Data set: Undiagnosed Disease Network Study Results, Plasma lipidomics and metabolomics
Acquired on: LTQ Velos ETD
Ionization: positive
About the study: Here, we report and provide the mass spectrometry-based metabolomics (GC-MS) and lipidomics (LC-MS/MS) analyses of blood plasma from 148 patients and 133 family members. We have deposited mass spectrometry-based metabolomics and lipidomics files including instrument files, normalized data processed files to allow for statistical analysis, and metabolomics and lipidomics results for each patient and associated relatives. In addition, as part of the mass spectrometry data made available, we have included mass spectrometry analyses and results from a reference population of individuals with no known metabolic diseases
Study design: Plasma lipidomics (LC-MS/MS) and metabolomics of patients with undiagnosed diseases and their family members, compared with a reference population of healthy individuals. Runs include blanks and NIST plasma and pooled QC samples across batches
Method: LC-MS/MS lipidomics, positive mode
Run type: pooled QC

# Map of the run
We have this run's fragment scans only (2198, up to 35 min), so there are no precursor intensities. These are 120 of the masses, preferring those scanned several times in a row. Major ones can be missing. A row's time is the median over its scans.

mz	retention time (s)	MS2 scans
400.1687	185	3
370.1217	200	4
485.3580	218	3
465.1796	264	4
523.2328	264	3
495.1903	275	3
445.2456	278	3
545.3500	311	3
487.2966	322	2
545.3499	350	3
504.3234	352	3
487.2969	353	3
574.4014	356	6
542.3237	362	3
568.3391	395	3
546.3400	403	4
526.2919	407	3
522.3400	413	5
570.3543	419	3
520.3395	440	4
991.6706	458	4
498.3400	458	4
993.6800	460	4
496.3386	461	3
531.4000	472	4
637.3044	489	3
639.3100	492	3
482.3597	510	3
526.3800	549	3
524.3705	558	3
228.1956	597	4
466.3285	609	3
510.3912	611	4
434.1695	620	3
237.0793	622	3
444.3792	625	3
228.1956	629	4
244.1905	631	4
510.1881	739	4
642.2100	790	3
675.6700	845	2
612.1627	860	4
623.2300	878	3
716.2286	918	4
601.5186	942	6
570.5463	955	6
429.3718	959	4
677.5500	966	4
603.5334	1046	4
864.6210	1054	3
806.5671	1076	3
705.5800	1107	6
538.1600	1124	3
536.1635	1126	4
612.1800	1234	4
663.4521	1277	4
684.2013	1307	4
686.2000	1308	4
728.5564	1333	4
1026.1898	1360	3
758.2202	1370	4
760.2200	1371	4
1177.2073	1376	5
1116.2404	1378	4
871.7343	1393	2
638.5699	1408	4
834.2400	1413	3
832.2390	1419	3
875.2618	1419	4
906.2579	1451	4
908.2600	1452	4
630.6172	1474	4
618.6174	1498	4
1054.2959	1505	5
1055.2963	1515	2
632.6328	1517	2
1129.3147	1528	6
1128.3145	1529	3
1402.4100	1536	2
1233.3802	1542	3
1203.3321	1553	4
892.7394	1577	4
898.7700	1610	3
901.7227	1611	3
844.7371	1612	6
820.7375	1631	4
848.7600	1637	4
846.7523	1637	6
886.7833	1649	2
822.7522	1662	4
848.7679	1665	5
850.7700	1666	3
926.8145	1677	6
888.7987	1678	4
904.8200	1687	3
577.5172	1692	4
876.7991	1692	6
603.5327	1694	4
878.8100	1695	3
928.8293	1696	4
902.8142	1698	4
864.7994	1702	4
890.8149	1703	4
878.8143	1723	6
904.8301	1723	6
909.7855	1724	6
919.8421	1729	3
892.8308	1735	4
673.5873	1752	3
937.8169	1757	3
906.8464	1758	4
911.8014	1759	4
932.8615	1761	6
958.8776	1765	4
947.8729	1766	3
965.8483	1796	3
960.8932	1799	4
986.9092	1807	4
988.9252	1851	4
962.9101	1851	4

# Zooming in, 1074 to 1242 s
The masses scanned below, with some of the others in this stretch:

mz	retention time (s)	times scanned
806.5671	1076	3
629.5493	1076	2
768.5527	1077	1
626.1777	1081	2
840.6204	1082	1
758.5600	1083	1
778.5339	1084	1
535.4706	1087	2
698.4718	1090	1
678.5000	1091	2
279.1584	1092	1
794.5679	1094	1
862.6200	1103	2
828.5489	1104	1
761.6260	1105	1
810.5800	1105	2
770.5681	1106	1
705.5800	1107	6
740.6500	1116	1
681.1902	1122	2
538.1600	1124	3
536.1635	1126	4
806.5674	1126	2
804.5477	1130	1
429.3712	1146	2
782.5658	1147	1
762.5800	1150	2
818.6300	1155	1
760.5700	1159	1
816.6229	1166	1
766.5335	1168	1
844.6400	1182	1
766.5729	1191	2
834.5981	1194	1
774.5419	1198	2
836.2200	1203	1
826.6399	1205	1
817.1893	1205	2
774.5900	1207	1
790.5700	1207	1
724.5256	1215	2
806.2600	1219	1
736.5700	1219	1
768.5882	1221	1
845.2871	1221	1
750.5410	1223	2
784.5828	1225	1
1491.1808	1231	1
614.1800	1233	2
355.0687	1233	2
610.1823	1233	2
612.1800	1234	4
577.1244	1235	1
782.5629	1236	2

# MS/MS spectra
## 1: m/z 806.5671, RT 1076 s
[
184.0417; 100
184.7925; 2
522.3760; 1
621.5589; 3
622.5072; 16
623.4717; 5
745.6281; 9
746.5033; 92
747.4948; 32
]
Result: Best ion formula, uncertain: C46H81NO8P+. A better scan would help confirm this. Much of the strong signal is not assigned to this ion.

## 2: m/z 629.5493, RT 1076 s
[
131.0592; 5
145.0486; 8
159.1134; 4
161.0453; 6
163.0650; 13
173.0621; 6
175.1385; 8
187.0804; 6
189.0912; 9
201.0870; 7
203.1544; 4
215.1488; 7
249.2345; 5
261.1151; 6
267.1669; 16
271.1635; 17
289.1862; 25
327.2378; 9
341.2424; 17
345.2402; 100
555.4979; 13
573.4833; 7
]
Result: Best ion formula, uncertain: C41H73O4+. A better scan would help confirm this.

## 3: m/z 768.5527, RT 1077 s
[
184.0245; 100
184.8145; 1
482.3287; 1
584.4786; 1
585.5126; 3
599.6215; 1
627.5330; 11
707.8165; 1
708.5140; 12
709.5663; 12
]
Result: Probably PE 38:4, C43H78NO8P, as [M+H]+. (p = 0.81).
Peak formulas, by exact mass: 184.0245 C7H6NO5+; 627.5330 C41H71O4+

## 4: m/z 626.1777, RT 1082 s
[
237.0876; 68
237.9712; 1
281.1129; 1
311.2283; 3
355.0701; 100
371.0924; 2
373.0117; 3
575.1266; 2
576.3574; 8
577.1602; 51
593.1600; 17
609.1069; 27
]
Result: Likely siloxane background ion. A better scan would help confirm this. (p = 0.93)

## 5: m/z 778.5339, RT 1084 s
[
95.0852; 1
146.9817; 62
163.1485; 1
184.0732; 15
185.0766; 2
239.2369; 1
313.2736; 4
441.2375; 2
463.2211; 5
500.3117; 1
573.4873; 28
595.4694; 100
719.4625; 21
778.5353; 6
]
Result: Best ion formula, uncertain: C42H78NNaO8P+. (p = 0.51). Class: Glycerophospholipids.
Peak formulas, by exact mass: 146.9817 C2H5NaO4P+; 463.2211 C23H37NaO6P+; 573.4873 C37H65O4+; 719.4625 C39H69NaO8P+ (loss of C3H9N); 778.5353 C42H78NNaO8P+ (precursor)

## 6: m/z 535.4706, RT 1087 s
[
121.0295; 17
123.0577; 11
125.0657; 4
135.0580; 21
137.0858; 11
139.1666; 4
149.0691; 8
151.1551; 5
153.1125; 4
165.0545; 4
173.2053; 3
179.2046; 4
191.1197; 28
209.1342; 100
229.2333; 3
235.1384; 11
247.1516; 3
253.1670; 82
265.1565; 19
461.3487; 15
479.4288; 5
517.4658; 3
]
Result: The ion is C34H63O4+. A better scan would help confirm this.

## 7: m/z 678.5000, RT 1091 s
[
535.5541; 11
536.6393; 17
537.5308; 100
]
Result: Likely inorganic or metal-containing ion. A better scan would help confirm this. (p = 0.78)

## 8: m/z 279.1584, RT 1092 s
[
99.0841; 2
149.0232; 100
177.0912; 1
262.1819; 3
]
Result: Ion C16H23O4+, likely [M+H]+ of C16H22O4; structure open. (p = 0.77). Class: Benzene and substituted derivatives.
Ranked candidates for C16H22O4 [M+H]+: Dibutyl phthalate, CCCCOC(=O)c1ccccc1C(=O)OCCCC, p=27%; Diisobutyl phthalate, CC(C)COC(=O)c1ccccc1C(=O)OCC(C)C, p=5%; Octyl hydrogen phthalate, CCCCCCCCOC(=O)c1ccccc1C(=O)O, p=5%; not listed, p=63%
Peak formulas, by exact mass: 149.0232 C8H5O3+

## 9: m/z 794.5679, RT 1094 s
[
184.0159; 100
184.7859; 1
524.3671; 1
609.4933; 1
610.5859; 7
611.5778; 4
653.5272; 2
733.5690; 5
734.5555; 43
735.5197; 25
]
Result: Best ion formula, uncertain: C45H81NO8P+.
Peak formulas, by exact mass: 184.0159 C7H7NO3P+; 611.5778 C42H75O2+; 735.5197 C42H74NO7P+•

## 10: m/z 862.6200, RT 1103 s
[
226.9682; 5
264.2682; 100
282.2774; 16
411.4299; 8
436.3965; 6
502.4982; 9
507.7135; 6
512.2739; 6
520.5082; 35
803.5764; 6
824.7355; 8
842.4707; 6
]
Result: Best ion formula, uncertain: C46H88NO13+. A better scan would help confirm this. (p = 0.56).
Peak formulas, by exact mass: 264.2682 C18H34N+; 502.4982 C34H64NO+; 520.5082 C34H66NO2+

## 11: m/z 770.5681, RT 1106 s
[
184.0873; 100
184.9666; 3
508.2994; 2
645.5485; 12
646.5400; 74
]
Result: A weak lead: PE 38:3, C43H80NO8P, [M+H]+. (p = 0.53).
Peak formulas, by exact mass: 184.0873 C13H12O+•; 646.5400 C40H72NO5+

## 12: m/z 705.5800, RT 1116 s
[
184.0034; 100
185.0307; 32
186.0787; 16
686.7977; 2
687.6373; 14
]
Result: Best ion formula, uncertain: C40H82O7P+. A better scan would help confirm this. Much of the strong signal is not assigned to this ion.

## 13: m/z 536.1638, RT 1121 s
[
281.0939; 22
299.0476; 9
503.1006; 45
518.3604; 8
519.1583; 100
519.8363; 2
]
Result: Likely siloxane background ion. A better scan would help confirm this. (p = 0.93)

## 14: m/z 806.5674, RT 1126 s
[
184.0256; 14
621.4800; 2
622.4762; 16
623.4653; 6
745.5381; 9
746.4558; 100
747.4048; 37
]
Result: Best ion formula, uncertain: C46H81NO8P+. Much of the strong signal is not assigned to this ion.

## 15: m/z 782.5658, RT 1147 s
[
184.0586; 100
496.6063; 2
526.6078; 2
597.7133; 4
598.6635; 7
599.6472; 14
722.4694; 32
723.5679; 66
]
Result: A weak lead: PC 34:1, C42H82NO8P, [M+Na]+. (p = 0.63).
Peak formulas, by exact mass: 184.0586 C6H11NNaO4+; 723.5679 C41H81NaO6P+ (loss of CHNO2)

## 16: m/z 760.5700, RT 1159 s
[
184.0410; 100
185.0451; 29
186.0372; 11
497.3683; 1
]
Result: Best ion formula, uncertain: C45H78NO8+. A better scan would help confirm this.

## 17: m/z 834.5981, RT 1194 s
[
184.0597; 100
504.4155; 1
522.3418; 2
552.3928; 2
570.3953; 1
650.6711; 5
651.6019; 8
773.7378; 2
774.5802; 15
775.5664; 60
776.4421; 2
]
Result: Ion C48H85NO8P+, likely [M+H]+ of C48H84NO8P; structure open. (p = 0.76).
Peak formulas, by exact mass: 184.0597 C8H10NO4+; 774.5802 C46H81NO6P+ (loss of C2H4O2)

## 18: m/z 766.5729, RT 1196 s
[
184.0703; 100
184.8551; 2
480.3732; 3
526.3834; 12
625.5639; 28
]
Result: The ion is C44H81NO7P+.

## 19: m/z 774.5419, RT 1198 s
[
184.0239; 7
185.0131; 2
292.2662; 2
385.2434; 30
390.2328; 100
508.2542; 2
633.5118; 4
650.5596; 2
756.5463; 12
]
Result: The ion is C45H77NO7P+. (p = 0.97) Class: Glycerophospholipids. A better scan would help confirm this.

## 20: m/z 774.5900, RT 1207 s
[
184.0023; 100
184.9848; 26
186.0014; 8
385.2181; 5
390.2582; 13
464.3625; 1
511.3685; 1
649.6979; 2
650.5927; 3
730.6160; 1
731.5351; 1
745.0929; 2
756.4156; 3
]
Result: Best ion formula, uncertain: C46H80NO8+.

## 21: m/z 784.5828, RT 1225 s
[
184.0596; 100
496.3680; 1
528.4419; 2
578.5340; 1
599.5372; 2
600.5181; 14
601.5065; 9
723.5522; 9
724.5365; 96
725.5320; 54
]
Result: A weak lead: PC 36:3, C44H82NO8P, [M+H]+. A better scan would help confirm this. (p = 0.62).
Peak formulas, by exact mass: 184.0596 C8H10NO4+; 725.5320 C41H76NO7P+•

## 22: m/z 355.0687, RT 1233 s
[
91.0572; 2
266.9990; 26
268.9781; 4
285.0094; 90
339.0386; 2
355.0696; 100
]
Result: Likely siloxane background ion. (p = 0.95)

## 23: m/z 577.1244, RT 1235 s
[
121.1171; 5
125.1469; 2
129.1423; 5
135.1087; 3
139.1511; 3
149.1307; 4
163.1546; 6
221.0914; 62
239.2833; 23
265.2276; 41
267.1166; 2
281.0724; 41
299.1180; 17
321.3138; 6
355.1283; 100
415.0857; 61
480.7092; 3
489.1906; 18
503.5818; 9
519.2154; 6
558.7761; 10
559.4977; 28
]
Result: Likely siloxane background ion. A better scan would help confirm this. (p = 0.93)

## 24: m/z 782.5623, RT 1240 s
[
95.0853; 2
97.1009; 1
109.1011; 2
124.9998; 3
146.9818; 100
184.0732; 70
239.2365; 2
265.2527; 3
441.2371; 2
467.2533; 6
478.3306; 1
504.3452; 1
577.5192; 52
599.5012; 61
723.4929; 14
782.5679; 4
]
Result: [M+Na]+ of PC 34:1, C42H82NO8P. (p = 0.97).
Peak formulas, by exact mass: 146.9818 C2H5NaO4P+; 467.2533 C23H41NaO6P+; 577.5192 C37H69O4+; 723.4929 C39H73NaO8P+ (loss of C3H9N); 782.5679 C42H82NNaO8P+ (precursor)

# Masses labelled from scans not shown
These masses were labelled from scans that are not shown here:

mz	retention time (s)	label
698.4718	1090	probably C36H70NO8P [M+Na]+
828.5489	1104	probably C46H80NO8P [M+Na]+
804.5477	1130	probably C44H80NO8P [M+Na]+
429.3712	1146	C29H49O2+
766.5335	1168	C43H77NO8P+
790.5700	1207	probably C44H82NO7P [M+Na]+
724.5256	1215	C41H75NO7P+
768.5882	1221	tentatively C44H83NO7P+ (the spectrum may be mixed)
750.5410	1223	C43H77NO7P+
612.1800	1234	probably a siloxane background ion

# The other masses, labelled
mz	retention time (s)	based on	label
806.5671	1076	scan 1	tentatively C46H81NO8P+ (the spectrum may be mixed)
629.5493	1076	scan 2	tentatively C41H73O4+
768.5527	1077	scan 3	likely PE 38:4, C43H78NO8P [M+H]+
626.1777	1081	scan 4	probably a siloxane background ion
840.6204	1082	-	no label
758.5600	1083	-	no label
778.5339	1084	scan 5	tentatively C42H78NNaO8P+
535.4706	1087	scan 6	probably C34H63O4+
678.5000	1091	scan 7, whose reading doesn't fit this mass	no label
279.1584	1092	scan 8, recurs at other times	probably C16H22O4 [M+H]+ (perhaps background, or a peak's tail)
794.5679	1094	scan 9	tentatively C45H81NO8P+
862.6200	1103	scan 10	tentatively C46H88NO13+
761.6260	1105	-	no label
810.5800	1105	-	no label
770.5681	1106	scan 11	tentatively PE 38:3, C43H80NO8P [M+H]+
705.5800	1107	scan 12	tentatively C40H82O7P+ (the spectrum may be mixed)
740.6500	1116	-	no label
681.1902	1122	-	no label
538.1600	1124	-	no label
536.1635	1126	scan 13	probably a siloxane background ion
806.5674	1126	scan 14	tentatively C46H81NO8P+ (the spectrum may be mixed)
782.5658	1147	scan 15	tentatively PC 34:1, C42H82NO8P [M+Na]+
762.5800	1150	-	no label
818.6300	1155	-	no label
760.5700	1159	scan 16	tentatively C45H78NO8+
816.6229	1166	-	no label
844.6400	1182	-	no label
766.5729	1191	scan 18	probably C44H81NO7P+
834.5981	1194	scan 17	probably C48H84NO8P [M+H]+
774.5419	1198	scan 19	probably C45H77NO7P+
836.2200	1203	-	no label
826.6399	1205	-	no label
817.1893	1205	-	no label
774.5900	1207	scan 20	tentatively C46H80NO8+
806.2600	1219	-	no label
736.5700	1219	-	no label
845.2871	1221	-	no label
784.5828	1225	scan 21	tentatively PC 36:3, C44H82NO8P [M+H]+
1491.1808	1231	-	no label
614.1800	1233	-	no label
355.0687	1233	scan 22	probably a siloxane background ion
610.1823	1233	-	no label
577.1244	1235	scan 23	probably a siloxane background ion
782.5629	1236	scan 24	PC 34:1, C42H82NO8P [M+Na]+